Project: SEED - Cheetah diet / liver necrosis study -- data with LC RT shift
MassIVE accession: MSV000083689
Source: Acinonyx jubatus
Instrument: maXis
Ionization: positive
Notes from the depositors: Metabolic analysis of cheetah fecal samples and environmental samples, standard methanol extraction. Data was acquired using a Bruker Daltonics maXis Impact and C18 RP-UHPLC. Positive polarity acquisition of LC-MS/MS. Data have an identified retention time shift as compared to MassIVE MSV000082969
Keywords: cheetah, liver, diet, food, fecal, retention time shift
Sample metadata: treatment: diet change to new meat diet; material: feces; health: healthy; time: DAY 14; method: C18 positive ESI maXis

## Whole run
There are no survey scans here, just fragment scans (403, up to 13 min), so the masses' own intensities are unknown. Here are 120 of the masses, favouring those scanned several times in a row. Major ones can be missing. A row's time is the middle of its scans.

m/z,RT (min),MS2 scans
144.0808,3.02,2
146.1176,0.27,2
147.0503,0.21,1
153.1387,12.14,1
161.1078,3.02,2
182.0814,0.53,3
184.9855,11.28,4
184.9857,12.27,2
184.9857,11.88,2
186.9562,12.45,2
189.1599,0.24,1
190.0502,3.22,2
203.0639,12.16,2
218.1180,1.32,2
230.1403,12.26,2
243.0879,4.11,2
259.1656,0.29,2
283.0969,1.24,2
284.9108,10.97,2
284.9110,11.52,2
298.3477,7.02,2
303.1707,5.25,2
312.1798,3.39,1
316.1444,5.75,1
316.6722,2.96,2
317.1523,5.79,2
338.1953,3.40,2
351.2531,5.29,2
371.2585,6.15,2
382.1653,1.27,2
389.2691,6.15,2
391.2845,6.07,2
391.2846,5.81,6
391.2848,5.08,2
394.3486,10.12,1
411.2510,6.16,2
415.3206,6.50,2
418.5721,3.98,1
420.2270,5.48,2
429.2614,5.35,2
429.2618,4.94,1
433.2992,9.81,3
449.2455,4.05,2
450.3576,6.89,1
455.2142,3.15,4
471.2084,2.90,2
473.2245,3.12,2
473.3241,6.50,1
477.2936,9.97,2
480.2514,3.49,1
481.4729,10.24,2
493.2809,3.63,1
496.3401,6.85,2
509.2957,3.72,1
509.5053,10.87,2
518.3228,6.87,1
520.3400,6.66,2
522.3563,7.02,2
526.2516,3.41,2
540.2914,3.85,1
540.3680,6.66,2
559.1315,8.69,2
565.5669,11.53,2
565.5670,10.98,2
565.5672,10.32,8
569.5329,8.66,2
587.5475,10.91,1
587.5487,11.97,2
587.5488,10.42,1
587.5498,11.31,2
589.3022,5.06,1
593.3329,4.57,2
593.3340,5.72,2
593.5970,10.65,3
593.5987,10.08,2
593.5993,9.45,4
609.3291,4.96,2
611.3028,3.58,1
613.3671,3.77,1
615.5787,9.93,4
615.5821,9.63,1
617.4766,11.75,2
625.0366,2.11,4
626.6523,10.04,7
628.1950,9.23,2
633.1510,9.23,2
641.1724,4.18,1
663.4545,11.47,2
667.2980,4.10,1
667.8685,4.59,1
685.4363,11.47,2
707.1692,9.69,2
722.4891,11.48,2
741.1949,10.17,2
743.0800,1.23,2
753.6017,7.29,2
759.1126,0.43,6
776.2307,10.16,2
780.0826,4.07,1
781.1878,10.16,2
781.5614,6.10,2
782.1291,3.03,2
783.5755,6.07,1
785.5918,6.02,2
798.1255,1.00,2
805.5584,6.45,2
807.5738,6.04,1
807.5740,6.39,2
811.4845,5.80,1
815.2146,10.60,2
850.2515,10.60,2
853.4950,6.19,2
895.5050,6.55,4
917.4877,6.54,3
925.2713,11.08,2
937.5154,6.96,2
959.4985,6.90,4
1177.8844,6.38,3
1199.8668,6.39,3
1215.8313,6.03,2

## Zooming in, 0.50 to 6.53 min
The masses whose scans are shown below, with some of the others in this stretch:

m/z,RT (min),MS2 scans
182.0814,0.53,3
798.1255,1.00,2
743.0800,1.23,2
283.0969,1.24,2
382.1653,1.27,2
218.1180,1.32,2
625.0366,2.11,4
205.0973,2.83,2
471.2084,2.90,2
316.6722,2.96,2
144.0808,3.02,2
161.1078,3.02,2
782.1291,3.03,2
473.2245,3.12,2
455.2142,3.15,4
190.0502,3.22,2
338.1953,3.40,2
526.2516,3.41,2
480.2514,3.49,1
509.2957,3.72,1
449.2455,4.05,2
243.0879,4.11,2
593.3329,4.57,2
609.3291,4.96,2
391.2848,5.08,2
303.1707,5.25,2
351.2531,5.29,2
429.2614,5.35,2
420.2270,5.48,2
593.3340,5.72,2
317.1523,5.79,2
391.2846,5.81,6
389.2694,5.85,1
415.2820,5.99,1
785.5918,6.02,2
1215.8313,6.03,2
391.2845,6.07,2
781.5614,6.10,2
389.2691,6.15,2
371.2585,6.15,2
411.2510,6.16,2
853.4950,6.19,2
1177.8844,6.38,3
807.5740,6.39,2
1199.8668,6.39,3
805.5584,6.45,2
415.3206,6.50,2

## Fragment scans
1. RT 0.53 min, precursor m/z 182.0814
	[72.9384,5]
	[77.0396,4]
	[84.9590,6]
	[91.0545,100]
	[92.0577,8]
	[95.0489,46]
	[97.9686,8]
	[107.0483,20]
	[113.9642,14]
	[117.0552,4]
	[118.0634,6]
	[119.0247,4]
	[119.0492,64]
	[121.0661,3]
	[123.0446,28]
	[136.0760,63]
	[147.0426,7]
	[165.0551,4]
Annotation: Putatively Tyrosine (C9H11NO3, [M+H]+): NC(Cc1ccc(O)cc1)C(=O)O No standard was run, so an isomer is possible.
Peaks:
- m/z 91.0545 C7H7+ benzyl/tropylium
- m/z 95.0489 C6H7O+ (piece *c1ccc(O)cc1)
- m/z 107.0483 C7H7O+ hydroxybenzyl
- m/z 117.0552 C5H9O3+
- m/z 119.0492 C8H7O+
- m/z 123.0446 C7H7O2+
- m/z 136.0760 C8H10NO+ tyrosine immonium
- m/z 165.0551 C9H9O3+

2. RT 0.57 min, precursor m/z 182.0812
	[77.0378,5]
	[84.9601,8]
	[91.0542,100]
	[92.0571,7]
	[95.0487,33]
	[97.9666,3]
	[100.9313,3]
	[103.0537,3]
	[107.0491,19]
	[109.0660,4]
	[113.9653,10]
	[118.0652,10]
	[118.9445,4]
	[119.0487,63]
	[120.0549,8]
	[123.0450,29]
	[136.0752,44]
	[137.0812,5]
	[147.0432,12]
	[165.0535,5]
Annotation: [M+H]+ of Tyrosine (C9H11NO3); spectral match. NC(Cc1ccc(O)cc1)C(=O)O A positional isomer or stereoisomer could give the same spectrum. Compound class: Organic acids and derivatives / Carboxylic acids and derivatives.
Peaks:
- m/z 77.0378 C6H5+ phenyl
- m/z 91.0542 C7H7+ benzyl/tropylium
- m/z 95.0487 C6H7O+ (piece *c1ccc(O)cc1)
- m/z 103.0537 C8H7+
- m/z 107.0491 C7H7O+ hydroxybenzyl
- m/z 118.0652 C8H8N+
- m/z 119.0487 C8H7O+
- m/z 123.0450 C7H7O2+
- m/z 136.0752 C8H10NO+ tyrosine immonium
- m/z 147.0432 C9H7O2+

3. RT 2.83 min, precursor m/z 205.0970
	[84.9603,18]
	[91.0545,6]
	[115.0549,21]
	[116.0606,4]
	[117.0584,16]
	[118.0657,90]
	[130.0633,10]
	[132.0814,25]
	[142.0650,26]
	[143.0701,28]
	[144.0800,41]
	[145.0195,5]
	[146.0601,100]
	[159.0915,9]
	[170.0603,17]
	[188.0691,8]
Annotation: Neutral formula C11H12N2O2 ([M+H]+); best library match Tryptophan, SMILES NC(Cc1c[nH]c2ccccc12)C(=O)O. Class: Indoles and derivatives.
Peaks:
- m/z 91.0545 C7H7+
- m/z 115.0549 C9H7+
- m/z 117.0584 C8H7N+•
- m/z 118.0657 C8H8N+ (piece *c1c[nH]c2ccccc12)
- m/z 132.0814 C9H10N+ (piece *Cc1c[nH]c2ccccc12)
- m/z 142.0650 C10H8N+
- m/z 144.0800 C10H10N+
- m/z 146.0601 C9H8NO+
- m/z 159.0915 C10H11N2+ tryptophan immonium
- m/z 170.0603 C11H8NO+

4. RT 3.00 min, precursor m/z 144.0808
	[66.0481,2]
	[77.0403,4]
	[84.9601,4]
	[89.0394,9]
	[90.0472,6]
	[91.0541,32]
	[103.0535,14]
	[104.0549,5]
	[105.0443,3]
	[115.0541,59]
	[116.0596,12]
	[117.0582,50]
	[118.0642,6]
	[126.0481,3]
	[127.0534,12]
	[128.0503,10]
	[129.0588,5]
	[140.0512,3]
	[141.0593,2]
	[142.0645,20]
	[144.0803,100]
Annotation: Ion formula C10H10N+; adduct and structure open. Class: Indoles and derivatives.
Peaks:
- m/z 89.0394 C7H5+
- m/z 91.0541 C7H7+
- m/z 103.0535 C8H7+
- m/z 115.0541 C9H7+
- m/z 117.0582 C8H7N+•
- m/z 127.0534 C10H7+
- m/z 128.0503 C9H6N+
- m/z 144.0803 C10H10N+ (precursor)

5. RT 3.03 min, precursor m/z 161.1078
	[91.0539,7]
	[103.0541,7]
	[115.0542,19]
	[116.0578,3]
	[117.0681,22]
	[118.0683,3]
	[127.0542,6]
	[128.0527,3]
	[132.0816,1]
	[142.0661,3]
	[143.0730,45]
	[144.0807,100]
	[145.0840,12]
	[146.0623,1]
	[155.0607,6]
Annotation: [M+H]+ of C10H12N2, probably Tryptamine, NCCc1c[nH]c2ccccc12. Class: Indoles and derivatives.
Structure candidates for C10H12N2 [M+H]+, most likely first:
- Tryptamine, NCCc1c[nH]c2ccccc12 83%
- something else 17%
Peaks:
- m/z 91.0539 C7H7+
- m/z 103.0541 C8H7+
- m/z 115.0542 C9H7+
- m/z 143.0730 C10H9N+•
- m/z 144.0807 C10H10N+

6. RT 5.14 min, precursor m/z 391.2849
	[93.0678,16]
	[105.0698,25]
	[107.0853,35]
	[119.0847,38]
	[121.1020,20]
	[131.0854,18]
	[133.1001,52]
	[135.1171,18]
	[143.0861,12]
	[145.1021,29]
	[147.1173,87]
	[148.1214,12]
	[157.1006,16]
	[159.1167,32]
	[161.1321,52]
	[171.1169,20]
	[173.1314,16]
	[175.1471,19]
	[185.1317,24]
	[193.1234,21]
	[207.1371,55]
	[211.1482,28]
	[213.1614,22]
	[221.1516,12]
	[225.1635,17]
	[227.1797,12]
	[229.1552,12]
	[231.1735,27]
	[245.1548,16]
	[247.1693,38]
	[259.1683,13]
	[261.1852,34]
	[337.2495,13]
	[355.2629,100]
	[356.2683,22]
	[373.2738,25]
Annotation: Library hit: cholic acid; C24H40O5; [M+H-H2O]+; CC(CCC(=O)O)C1CCC2C3C(O)CC4CC(O)CCC4(C)C3CC(O)C12C. Compound class: Lipids and lipid-like molecules / Steroids and steroid derivatives.
Peaks:
- m/z 105.0698 C8H9+
- m/z 107.0853 C8H11+
- m/z 119.0847 C9H11+
- m/z 121.1020 C9H13+
- m/z 131.0854 C10H11+
- m/z 135.1171 C10H15+
- m/z 145.1021 C11H13+
- m/z 147.1173 C11H15+
- m/z 157.1006 C12H13+
- m/z 159.1167 C12H15+
- m/z 161.1321 C12H17+
- m/z 171.1169 C13H15+
- m/z 185.1317 C14H17+
- m/z 193.1234 C12H17O2+
- m/z 207.1371 C13H19O2+
- m/z 211.1482 C16H19+
- m/z 227.1797 C17H23+
- m/z 231.1735 C16H23O+
- m/z 245.1548 C16H21O2+
- m/z 247.1693 C16H23O2+
- m/z 259.1683 C17H23O2+
- m/z 261.1852 C17H25O2+
- m/z 355.2629 C24H35O2+
- m/z 373.2738 C24H37O3+

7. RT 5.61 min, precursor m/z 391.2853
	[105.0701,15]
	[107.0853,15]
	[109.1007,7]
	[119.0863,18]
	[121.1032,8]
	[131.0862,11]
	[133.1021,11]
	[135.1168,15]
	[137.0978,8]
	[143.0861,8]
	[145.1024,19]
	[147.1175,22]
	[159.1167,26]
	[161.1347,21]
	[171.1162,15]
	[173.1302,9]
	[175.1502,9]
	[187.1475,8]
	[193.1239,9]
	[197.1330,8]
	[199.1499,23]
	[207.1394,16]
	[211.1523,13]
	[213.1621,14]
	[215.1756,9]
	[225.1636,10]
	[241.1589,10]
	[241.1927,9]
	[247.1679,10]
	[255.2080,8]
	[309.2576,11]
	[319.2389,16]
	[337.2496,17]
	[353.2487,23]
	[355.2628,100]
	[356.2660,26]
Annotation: Ion formula C24H39O4+; adduct and structure open. Class: Steroids and steroid derivatives.
Peaks:
- m/z 105.0701 C8H9+
- m/z 107.0853 C8H11+
- m/z 109.1007 C8H13+
- m/z 119.0863 C9H11+
- m/z 131.0862 C10H11+
- m/z 133.1021 C10H13+
- m/z 135.1168 C10H15+
- m/z 143.0861 C11H11+
- m/z 147.1175 C11H15+
- m/z 159.1167 C12H15+
- m/z 171.1162 C13H15+
- m/z 187.1475 C14H19+
- m/z 197.1330 C15H17+
- m/z 309.2576 C23H33+
- m/z 355.2628 C24H35O2+

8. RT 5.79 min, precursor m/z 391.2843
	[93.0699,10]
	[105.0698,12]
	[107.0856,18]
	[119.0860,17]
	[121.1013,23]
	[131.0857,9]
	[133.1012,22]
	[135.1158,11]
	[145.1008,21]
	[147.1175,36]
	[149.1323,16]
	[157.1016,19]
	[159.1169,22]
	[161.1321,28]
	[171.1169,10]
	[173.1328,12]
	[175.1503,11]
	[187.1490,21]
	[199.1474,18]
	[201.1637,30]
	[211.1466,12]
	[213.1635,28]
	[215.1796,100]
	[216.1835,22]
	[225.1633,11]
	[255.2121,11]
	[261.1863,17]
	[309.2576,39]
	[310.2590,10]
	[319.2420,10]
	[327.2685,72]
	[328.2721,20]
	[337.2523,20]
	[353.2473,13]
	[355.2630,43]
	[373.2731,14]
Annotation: Level 2: 12-Ketolithocholic acid | C24H38O4 | [M+H]+ | CC(CCC(=O)O)C1CCC2C3CCC4CC(O)CCC4(C)C3CC(=O)C12C Stereochemistry is not determined. Compound class: Lipids and lipid-like molecules > Steroids and steroid derivatives.
Peaks:
- m/z 105.0698 C8H9+
- m/z 107.0856 C8H11+
- m/z 119.0860 C9H11+
- m/z 121.1013 C9H13+
- m/z 131.0857 C10H11+
- m/z 133.1012 C10H13+
- m/z 145.1008 C11H13+
- m/z 147.1175 C11H15+
- m/z 149.1323 C11H17+
- m/z 157.1016 C12H13+
- m/z 159.1169 C12H15+
- m/z 161.1321 C12H17+
- m/z 171.1169 C13H15+
- m/z 173.1328 C13H17+
- m/z 187.1490 C14H19+
- m/z 199.1474 C15H19+
- m/z 201.1637 C15H21+
- m/z 213.1635 C16H21+
- m/z 215.1796 C16H23+
- m/z 261.1863 C17H25O2+
- m/z 309.2576 C23H33+
- m/z 319.2420 C24H31+
- m/z 327.2685 C23H35O+
- m/z 337.2523 C24H33O+
- m/z 355.2630 C24H35O2+
- m/z 373.2731 C24H37O3+

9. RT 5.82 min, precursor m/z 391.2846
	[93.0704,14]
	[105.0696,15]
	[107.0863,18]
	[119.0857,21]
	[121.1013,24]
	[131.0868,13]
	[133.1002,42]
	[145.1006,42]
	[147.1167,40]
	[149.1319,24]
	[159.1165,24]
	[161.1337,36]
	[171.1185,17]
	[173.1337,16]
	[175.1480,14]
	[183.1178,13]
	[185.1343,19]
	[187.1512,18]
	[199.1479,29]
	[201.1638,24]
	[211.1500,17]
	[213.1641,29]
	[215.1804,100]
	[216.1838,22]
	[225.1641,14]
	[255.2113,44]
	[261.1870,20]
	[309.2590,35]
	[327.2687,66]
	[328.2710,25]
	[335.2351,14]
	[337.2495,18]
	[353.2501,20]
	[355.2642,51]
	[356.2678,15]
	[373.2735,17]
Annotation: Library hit: 12-Ketolithocholic acid; C24H38O4; [M+H]+; CC(CCC(=O)O)C1CCC2C3CCC4CC(O)CCC4(C)C3CC(=O)C12C. (Lipids and lipid-like molecules / Steroids and steroid derivatives).
Peaks:
- m/z 105.0696 C8H9+
- m/z 107.0863 C8H11+
- m/z 119.0857 C9H11+
- m/z 121.1013 C9H13+
- m/z 145.1006 C11H13+
- m/z 147.1167 C11H15+
- m/z 149.1319 C11H17+
- m/z 159.1165 C12H15+
- m/z 175.1480 C13H19+
- m/z 199.1479 C15H19+
- m/z 201.1638 C15H21+
- m/z 213.1641 C16H21+
- m/z 215.1804 C16H23+
- m/z 309.2590 C23H33+
- m/z 327.2687 C23H35O+
- m/z 355.2642 C24H35O2+
- m/z 373.2735 C24H37O3+

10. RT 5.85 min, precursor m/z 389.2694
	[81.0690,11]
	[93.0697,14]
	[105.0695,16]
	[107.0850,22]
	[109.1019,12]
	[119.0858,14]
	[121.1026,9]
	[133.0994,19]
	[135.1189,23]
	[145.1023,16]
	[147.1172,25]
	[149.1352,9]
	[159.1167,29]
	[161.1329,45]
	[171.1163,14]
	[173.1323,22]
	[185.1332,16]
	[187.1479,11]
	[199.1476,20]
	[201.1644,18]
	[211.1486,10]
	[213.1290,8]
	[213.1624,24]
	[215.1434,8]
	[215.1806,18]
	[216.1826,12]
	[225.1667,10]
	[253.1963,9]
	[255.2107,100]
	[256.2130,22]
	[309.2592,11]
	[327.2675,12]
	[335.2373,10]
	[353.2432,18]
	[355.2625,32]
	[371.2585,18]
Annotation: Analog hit: a known compound | COC(=O)C=CC(C)C1CCC2C3C(O)CC4CC(O)CCC4(C)C3CCC12C | [M+H-H2O]+ | delta +1.9793 | +O -CH2. That gives C24H37O4+. The formula is firmer than the structure.
Peaks:
- m/z 105.0695 C8H9+
- m/z 107.0850 C8H11+
- m/z 109.1019 C8H13+
- m/z 119.0858 C9H11+
- m/z 147.1172 C11H15+
- m/z 159.1167 C12H15+
- m/z 161.1329 C12H17+
- m/z 171.1163 C13H15+
- m/z 173.1323 C13H17+
- m/z 185.1332 C14H17+
- m/z 187.1479 C14H19+
- m/z 199.1476 C15H19+
- m/z 201.1644 C15H21+
- m/z 215.1434 C15H19O+
- m/z 215.1806 C16H23+
- m/z 253.1963 C19H25+
- m/z 255.2107 C19H27+
- m/z 309.2592 C23H33+
- m/z 371.2585 C24H35O3+

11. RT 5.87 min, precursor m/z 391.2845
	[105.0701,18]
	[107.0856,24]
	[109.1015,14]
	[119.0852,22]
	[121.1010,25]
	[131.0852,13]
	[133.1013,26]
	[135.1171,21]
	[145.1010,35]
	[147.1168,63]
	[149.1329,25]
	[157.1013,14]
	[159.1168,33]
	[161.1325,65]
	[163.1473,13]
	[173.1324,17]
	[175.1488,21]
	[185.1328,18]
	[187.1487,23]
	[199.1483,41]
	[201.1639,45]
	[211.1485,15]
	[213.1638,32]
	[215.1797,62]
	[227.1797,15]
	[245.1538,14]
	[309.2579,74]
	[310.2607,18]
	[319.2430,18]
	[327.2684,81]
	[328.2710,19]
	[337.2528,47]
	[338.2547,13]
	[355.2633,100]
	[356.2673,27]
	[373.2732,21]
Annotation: Level 2: 12-Ketolithocholic acid | C24H38O4 | [M+H]+ | C12CCC(C(C)CCC(=O)O)C1(C)C(=O)CC1C2CCC2CC(O)CCC21C A positional isomer or stereoisomer could give the same spectrum.
Peaks:
- m/z 105.0701 C8H9+
- m/z 107.0856 C8H11+
- m/z 109.1015 C8H13+
- m/z 119.0852 C9H11+
- m/z 121.1010 C9H13+
- m/z 131.0852 C10H11+
- m/z 133.1013 C10H13+
- m/z 135.1171 C10H15+
- m/z 145.1010 C11H13+
- m/z 147.1168 C11H15+
- m/z 149.1329 C11H17+
- m/z 157.1013 C12H13+
- m/z 159.1168 C12H15+
- m/z 161.1325 C12H17+
- m/z 163.1473 C12H19+
- m/z 173.1324 C13H17+
- m/z 175.1488 C13H19+
- m/z 185.1328 C14H17+
- m/z 187.1487 C14H19+
- m/z 199.1483 C15H19+
- m/z 201.1639 C15H21+
- m/z 211.1485 C16H19+
- m/z 213.1638 C16H21+
- m/z 215.1797 C16H23+
- m/z 227.1797 C17H23+
- m/z 245.1538 C16H21O2+
- m/z 309.2579 C23H33+
- m/z 319.2430 C24H31+
- m/z 327.2684 C23H35O+
- m/z 337.2528 C24H33O+
- m/z 355.2633 C24H35O2+
- m/z 373.2732 C24H37O3+

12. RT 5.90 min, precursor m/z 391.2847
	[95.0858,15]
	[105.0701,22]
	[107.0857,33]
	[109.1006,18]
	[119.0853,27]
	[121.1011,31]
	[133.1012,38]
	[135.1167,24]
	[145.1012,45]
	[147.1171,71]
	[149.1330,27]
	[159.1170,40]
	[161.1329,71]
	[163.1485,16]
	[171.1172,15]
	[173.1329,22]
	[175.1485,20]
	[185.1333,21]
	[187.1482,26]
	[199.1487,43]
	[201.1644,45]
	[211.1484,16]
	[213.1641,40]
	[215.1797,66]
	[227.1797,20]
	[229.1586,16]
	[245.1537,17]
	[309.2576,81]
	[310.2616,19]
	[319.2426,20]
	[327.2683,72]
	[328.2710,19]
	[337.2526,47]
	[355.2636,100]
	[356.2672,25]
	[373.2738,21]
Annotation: C24H38O4, seen as [M+H]+. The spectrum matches 12-Ketolithocholic acid, CC(CCC(=O)O)C1CCC2C3CCC4CC(O)CCC4(C)C3CC(=O)C12C (MSI level 2). Regioisomers cannot be ruled out by MS2.
Peaks:
- m/z 95.0858 C7H11+
- m/z 105.0701 C8H9+
- m/z 107.0857 C8H11+
- m/z 109.1006 C8H13+
- m/z 119.0853 C9H11+
- m/z 121.1011 C9H13+
- m/z 133.1012 C10H13+
- m/z 135.1167 C10H15+
- m/z 145.1012 C11H13+
- m/z 147.1171 C11H15+
- m/z 149.1330 C11H17+
- m/z 159.1170 C12H15+
- m/z 161.1329 C12H17+
- m/z 163.1485 C12H19+
- m/z 171.1172 C13H15+
- m/z 173.1329 C13H17+
- m/z 175.1485 C13H19+
- m/z 185.1333 C14H17+
- m/z 187.1482 C14H19+
- m/z 199.1487 C15H19+
- m/z 201.1644 C15H21+
- m/z 211.1484 C16H19+
- m/z 213.1641 C16H21+
- m/z 215.1797 C16H23+
- m/z 227.1797 C17H23+
- m/z 229.1586 C16H21O+
- m/z 245.1537 C16H21O2+
- m/z 309.2576 C23H33+
- m/z 319.2426 C24H31+
- m/z 327.2683 C23H35O+
- m/z 337.2526 C24H33O+
- m/z 355.2636 C24H35O2+
- m/z 373.2738 C24H37O3+

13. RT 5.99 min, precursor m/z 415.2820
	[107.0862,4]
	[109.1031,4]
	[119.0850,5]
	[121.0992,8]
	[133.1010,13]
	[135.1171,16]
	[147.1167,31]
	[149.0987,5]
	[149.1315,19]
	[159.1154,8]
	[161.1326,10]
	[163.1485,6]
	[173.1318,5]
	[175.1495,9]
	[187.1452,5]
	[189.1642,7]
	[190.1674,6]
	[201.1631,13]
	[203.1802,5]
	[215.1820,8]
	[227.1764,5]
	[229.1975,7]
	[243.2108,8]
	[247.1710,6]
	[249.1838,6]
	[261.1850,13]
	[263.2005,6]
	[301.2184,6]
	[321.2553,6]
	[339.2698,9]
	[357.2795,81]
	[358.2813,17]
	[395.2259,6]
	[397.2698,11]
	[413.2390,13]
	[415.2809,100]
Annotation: ChenoDeoxyCholic acid, C24H40O4, [M+Na]+, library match (level 2). SMILES CC(CCC(=O)O)C1CCC2C3C(O)CC4CC(O)CCC4(C)C3CCC12C Alternative with the same formula: Isodeoxycholic acid (CC(CCC(=O)O)C1CCC2C3C(O)CC4CCCCC4(C)C3CC(O)C12C).
Peaks:
- m/z 107.0862 C8H11+
- m/z 119.0850 C9H11+
- m/z 133.1010 C10H13+
- m/z 135.1171 C10H15+
- m/z 147.1167 C11H15+
- m/z 161.1326 C12H17+
- m/z 163.1485 C12H19+
- m/z 173.1318 C13H17+
- m/z 189.1642 C14H21+
- m/z 201.1631 C15H21+
- m/z 203.1802 C15H23+
- m/z 243.2108 C18H27+
- m/z 249.1838 C14H26NaO2+
- m/z 261.1850 C17H25O2+
- m/z 357.2795 C24H37O2+
- m/z 397.2698 C24H38NaO3+
- m/z 415.2809 C24H40NaO4+ (precursor)

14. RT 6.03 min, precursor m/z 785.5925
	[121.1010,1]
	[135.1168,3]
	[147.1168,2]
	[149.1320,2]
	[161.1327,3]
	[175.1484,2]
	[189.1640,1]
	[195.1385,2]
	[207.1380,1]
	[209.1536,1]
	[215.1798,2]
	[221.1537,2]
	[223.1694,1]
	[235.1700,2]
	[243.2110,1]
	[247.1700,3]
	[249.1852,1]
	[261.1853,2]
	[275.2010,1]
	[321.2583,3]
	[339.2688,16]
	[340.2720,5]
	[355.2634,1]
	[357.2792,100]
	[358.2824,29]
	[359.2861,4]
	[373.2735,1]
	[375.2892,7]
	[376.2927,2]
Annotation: Comes out with scan 13, and together they fit one molecule, C24H40O4, as [M+Na]+ there and [2M+H]+ here. So this ion is probably C48H81O8+.
Peaks:
- m/z 339.2688 C24H35O+
- m/z 357.2792 C24H37O2+
- m/z 375.2892 C24H39O3+

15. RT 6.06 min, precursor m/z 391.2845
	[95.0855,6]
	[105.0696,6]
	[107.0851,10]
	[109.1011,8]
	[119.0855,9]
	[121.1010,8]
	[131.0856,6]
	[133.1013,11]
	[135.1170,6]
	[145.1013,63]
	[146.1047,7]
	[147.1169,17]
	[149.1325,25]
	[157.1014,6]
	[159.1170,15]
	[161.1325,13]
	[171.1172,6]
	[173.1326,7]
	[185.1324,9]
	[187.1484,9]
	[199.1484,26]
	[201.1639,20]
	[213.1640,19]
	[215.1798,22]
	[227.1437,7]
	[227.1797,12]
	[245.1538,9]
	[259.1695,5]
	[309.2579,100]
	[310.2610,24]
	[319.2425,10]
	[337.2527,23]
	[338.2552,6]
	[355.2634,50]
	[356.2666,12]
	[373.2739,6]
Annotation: Neutral formula C24H38O4 ([M+H]+); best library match 12-Ketolithocholic acid, SMILES CC(CCC(=O)O)C1CCC2C3CCC4CC(O)CCC4(C)C3CC(=O)C12C.
Peaks:
- m/z 95.0855 C7H11+
- m/z 105.0696 C8H9+
- m/z 107.0851 C8H11+
- m/z 109.1011 C8H13+
- m/z 119.0855 C9H11+
- m/z 121.1010 C9H13+
- m/z 131.0856 C10H11+
- m/z 133.1013 C10H13+
- m/z 135.1170 C10H15+
- m/z 145.1013 C11H13+
- m/z 147.1169 C11H15+
- m/z 149.1325 C11H17+
- m/z 157.1014 C12H13+
- m/z 159.1170 C12H15+
- m/z 161.1325 C12H17+
- m/z 171.1172 C13H15+
- m/z 173.1326 C13H17+
- m/z 185.1324 C14H17+
- m/z 187.1484 C14H19+
- m/z 199.1484 C15H19+
- m/z 201.1639 C15H21+
- m/z 213.1640 C16H21+
- m/z 215.1798 C16H23+
- m/z 227.1797 C17H23+
- m/z 245.1538 C16H21O2+
- m/z 259.1695 C17H23O2+
- m/z 309.2579 C23H33+
- m/z 319.2425 C24H31+
- m/z 337.2527 C24H33O+
- m/z 355.2634 C24H35O2+
- m/z 373.2739 C24H37O3+

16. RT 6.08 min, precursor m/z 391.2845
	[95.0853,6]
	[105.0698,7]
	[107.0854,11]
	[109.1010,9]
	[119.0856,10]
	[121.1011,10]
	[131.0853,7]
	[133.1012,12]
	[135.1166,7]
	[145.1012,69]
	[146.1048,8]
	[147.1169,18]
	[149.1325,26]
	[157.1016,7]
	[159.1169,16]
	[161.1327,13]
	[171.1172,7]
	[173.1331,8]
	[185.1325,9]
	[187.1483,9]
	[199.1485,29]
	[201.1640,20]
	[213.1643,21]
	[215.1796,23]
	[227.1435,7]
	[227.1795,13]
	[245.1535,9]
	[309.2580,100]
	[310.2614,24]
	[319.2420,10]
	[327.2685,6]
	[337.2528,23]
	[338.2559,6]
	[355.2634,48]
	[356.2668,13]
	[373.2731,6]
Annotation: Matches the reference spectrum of 12-Ketolithocholic acid. Formula C24H38O4, ion [M+H]+, structure CC(CCC(=O)O)C1CCC2C3CCC4CC(O)CCC4(C)C3CC(=O)C12C.
Peaks:
- m/z 95.0853 C7H11+
- m/z 105.0698 C8H9+
- m/z 107.0854 C8H11+
- m/z 109.1010 C8H13+
- m/z 119.0856 C9H11+
- m/z 121.1011 C9H13+
- m/z 131.0853 C10H11+
- m/z 133.1012 C10H13+
- m/z 135.1166 C10H15+
- m/z 145.1012 C11H13+
- m/z 147.1169 C11H15+
- m/z 149.1325 C11H17+
- m/z 157.1016 C12H13+
- m/z 159.1169 C12H15+
- m/z 161.1327 C12H17+
- m/z 171.1172 C13H15+
- m/z 173.1331 C13H17+
- m/z 185.1325 C14H17+
- m/z 187.1483 C14H19+
- m/z 199.1485 C15H19+
- m/z 201.1640 C15H21+
- m/z 213.1643 C16H21+
- m/z 215.1796 C16H23+
- m/z 227.1795 C17H23+
- m/z 245.1535 C16H21O2+
- m/z 309.2580 C23H33+
- m/z 319.2420 C24H31+
- m/z 327.2685 C23H35O+
- m/z 337.2528 C24H33O+
- m/z 355.2634 C24H35O2+
- m/z 373.2731 C24H37O3+

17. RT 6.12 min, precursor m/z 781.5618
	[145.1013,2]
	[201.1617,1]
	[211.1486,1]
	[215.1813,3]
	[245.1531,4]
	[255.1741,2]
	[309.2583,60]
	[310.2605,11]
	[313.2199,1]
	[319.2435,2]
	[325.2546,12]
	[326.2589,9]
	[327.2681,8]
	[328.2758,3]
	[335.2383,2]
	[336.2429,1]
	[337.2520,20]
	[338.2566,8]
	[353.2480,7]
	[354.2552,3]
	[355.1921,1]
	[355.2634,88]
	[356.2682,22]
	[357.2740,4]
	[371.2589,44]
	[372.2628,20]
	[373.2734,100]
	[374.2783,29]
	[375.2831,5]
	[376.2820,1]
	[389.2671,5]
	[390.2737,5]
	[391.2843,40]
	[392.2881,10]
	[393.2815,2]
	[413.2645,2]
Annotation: Elutes with scan 15, and together they fit one molecule, C24H38O4, as [M+H]+ there and [2M+H]+ here. That would make the ion C48H77O8+.
Peaks:
- m/z 309.2583 C23H33+
- m/z 327.2681 C23H35O+
- m/z 337.2520 C24H33O+
- m/z 353.2480 C24H33O2+
- m/z 355.2634 C24H35O2+
- m/z 371.2589 C24H35O3+
- m/z 373.2734 C24H37O3+
- m/z 389.2671 C24H37O4+
- m/z 391.2843 C24H39O4+

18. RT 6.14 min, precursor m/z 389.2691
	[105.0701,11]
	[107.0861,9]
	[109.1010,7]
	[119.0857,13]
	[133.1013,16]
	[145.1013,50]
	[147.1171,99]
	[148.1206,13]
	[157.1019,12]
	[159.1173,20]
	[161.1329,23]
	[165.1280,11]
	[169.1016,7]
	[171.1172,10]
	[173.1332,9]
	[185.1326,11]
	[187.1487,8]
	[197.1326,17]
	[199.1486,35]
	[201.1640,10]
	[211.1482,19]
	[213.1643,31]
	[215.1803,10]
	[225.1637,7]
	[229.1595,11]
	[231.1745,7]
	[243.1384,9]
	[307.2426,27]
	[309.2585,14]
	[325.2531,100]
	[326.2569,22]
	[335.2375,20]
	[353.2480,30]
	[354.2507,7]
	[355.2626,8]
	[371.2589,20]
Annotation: Ion formula C24H37O4+; adduct and structure open. Class: Steroids and steroid derivatives.
Peaks:
- m/z 105.0701 C8H9+
- m/z 107.0861 C8H11+
- m/z 109.1010 C8H13+
- m/z 119.0857 C9H11+
- m/z 133.1013 C10H13+
- m/z 145.1013 C11H13+
- m/z 147.1171 C11H15+
- m/z 157.1019 C12H13+
- m/z 159.1173 C12H15+
- m/z 161.1329 C12H17+
- m/z 165.1280 C11H17O+
- m/z 169.1016 C13H13+
- m/z 171.1172 C13H15+
- m/z 173.1332 C13H17+
- m/z 185.1326 C14H17+
- m/z 187.1487 C14H19+
- m/z 197.1326 C15H17+
- m/z 199.1486 C15H19+
- m/z 201.1640 C15H21+
- m/z 211.1482 C16H19+
- m/z 213.1643 C16H21+
- m/z 215.1803 C16H23+
- m/z 225.1637 C17H21+
- m/z 229.1595 C16H21O+
- m/z 231.1745 C16H23O+
- m/z 243.1384 C16H19O2+
- m/z 307.2426 C23H31+
- m/z 309.2585 C23H33+
- m/z 325.2531 C23H33O+
- m/z 335.2375 C24H31O+
- m/z 353.2480 C24H33O2+
- m/z 371.2589 C24H35O3+

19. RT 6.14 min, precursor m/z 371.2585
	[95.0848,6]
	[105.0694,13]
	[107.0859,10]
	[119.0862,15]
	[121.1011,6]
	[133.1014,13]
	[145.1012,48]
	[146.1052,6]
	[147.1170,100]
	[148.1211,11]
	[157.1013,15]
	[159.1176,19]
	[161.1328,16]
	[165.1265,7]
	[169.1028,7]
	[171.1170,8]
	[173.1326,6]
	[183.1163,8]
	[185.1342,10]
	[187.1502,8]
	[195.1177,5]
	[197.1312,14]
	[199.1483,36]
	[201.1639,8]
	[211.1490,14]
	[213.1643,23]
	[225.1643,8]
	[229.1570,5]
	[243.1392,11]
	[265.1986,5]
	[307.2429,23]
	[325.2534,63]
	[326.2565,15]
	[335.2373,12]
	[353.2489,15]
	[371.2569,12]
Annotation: Ion formula C24H35O3+; adduct and structure open. Class: Steroids and steroid derivatives.
Peaks:
- m/z 95.0848 C7H11+
- m/z 105.0694 C8H9+
- m/z 107.0859 C8H11+
- m/z 119.0862 C9H11+
- m/z 121.1011 C9H13+
- m/z 133.1014 C10H13+
- m/z 145.1012 C11H13+
- m/z 147.1170 C11H15+
- m/z 157.1013 C12H13+
- m/z 159.1176 C12H15+
- m/z 161.1328 C12H17+
- m/z 171.1170 C13H15+
- m/z 173.1326 C13H17+
- m/z 183.1163 C14H15+
- m/z 195.1177 C15H15+
- m/z 199.1483 C15H19+
- m/z 201.1639 C15H21+
- m/z 211.1490 C16H19+
- m/z 213.1643 C16H21+
- m/z 225.1643 C17H21+
- m/z 243.1392 C16H19O2+
- m/z 307.2429 C23H31+
- m/z 325.2534 C23H33O+
- m/z 335.2373 C24H31O+
- m/z 353.2489 C24H33O2+
- m/z 371.2569 C24H35O3+ (precursor)

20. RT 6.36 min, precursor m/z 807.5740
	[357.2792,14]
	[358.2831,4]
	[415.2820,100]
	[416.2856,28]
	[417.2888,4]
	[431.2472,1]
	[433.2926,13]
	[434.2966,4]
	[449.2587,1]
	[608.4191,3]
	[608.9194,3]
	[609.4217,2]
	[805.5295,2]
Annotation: Ion formula C48H80NaO8+; adduct and structure open. Class: Steroids and steroid derivatives.
Peaks:
- m/z 357.2792 C24H37O2+
- m/z 415.2820 C24H40NaO4+
- m/z 433.2926 C24H42NaO5+

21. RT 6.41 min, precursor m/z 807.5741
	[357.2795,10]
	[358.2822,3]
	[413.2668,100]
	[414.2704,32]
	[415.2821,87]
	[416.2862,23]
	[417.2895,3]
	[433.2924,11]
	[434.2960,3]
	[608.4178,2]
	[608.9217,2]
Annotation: Ion formula C48H80NaO8+; adduct and structure open. Class: Steroids and steroid derivatives.
Peaks:
- m/z 357.2795 C24H37O2+
- m/z 413.2668 C24H38NaO4+
- m/z 415.2821 C24H40NaO4+
- m/z 433.2924 C24H42NaO5+

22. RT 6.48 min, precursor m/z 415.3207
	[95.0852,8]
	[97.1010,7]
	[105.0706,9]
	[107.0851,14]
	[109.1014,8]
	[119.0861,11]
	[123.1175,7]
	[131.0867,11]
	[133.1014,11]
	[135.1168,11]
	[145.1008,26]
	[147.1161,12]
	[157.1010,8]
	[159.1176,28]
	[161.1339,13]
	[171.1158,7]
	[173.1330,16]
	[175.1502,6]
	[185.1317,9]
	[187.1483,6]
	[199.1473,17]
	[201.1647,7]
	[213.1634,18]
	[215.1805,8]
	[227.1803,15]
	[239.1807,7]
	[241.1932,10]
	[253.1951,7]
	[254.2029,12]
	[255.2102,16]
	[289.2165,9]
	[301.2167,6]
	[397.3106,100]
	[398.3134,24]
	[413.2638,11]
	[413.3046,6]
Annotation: Level 2: trihydroxycholestanoic acid | C27H46O5 | [M+H-2H2O]+ | CC(CCCC(C)C1CCC2C3C(O)CC4CC(O)CCC4(C)C3CC(O)C12C)C(=O)O. (Lipids and lipid-like molecules / Steroids and steroid derivatives).
Peaks:
- m/z 95.0852 C7H11+
- m/z 105.0706 C8H9+
- m/z 107.0851 C8H11+
- m/z 109.1014 C8H13+
- m/z 119.0861 C9H11+
- m/z 123.1175 C9H15+
- m/z 133.1014 C10H13+
- m/z 135.1168 C10H15+
- m/z 145.1008 C11H13+
- m/z 147.1161 C11H15+
- m/z 157.1010 C12H13+
- m/z 159.1176 C12H15+
- m/z 173.1330 C13H17+
- m/z 185.1317 C14H17+
- m/z 187.1483 C14H19+
- m/z 199.1473 C15H19+
- m/z 201.1647 C15H21+
- m/z 213.1634 C16H21+
- m/z 215.1805 C16H23+
- m/z 227.1803 C17H23+
- m/z 239.1807 C18H23+
- m/z 253.1951 C19H25+
- m/z 254.2029 C19H26+•
- m/z 255.2102 C19H27+
- m/z 289.2165 C19H29O2+
- m/z 301.2167 C20H29O2+
- m/z 397.3106 C27H41O2+

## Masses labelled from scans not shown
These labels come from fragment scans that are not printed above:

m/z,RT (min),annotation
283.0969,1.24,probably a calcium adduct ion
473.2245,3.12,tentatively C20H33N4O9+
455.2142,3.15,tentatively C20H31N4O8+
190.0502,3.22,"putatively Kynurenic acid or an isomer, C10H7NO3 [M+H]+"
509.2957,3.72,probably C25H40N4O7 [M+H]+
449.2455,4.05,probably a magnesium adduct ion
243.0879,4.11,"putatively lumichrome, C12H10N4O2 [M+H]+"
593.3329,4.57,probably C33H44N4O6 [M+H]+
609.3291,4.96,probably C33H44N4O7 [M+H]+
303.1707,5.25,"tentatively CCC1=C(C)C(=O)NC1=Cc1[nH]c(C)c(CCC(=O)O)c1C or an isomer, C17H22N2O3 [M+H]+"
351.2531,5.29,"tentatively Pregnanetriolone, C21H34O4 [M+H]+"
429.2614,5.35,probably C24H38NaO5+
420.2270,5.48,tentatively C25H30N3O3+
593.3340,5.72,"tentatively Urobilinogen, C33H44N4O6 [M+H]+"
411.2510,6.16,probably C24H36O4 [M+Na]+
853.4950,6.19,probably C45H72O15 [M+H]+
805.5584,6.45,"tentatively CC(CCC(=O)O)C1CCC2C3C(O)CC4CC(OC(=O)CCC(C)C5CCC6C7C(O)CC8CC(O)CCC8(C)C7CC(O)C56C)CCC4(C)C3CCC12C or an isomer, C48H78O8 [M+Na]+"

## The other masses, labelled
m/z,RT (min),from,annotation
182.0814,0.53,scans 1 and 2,"putatively Tyrosine, C9H11NO3 [M+H]+"
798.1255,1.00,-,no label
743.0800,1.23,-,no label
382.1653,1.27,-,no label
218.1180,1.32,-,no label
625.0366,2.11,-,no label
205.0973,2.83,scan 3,"putatively Tryptophan, C11H12N2O2 [M+H]+"
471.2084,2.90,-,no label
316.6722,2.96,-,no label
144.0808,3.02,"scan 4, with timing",probably [M+H-NH3]+ of the molecule that gives 161.1078 (likely Tryptamine)
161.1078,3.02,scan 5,"likely Tryptamine, C10H12N2 [M+H]+"
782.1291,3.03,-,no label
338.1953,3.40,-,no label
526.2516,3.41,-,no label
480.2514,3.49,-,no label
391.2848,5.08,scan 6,"putatively cholic acid, C24H40O5 [M+H-H2O]+"
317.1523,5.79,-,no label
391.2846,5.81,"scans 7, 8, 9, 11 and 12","putatively 12-Ketolithocholic acid, C24H38O4 [M+H]+"
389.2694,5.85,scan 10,C24H37O4+
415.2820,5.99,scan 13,"putatively ChenoDeoxyCholic acid or an isomer, C24H40O4 [M+Na]+"
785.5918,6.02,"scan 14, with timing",probably [2M+H]+ of the molecule that gives 415.2820 (putatively ChenoDeoxyCholic acid or an isomer)
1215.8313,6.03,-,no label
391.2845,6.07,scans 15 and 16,"putatively 12-Ketolithocholic acid, C24H38O4 [M+H]+"
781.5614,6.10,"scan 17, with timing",probably [2M+H]+ of the molecule that gives 391.2845 (putatively 12-Ketolithocholic acid)
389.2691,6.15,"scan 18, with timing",probably [M+H]+ of the molecule that gives 411.2510 (C24H36O4)
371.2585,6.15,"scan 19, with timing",probably [M+H-H2O]+ of the molecule that gives 411.2510 (C24H36O4)
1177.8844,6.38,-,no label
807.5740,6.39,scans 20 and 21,C48H80NaO8+
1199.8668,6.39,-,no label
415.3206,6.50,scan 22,"putatively trihydroxycholestanoic acid, C27H46O5 [M+H-2H2O]+"

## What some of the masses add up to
- At 3.02 min, 2 masses probably come from one molecule, likely Tryptamine (C10H12N2): 161.1078 [M+H]+ and 144.0808 [M+H-NH3]+.
- At 5.99 min, 2 masses probably come from one molecule, putatively ChenoDeoxyCholic acid or an isomer (C24H40O4): 415.2820 [M+Na]+ and 785.5918 [2M+H]+.
- At 6.07 min, 2 masses probably come from one molecule, putatively 12-Ketolithocholic acid (C24H38O4): 391.2845 [M+H]+ and 781.5614 [2M+H]+.
- At 6.16 min, 3 masses probably come from one molecule, C24H36O4: 411.2510 [M+Na]+, 389.2691 [M+H]+ and 371.2585 [M+H-H2O]+.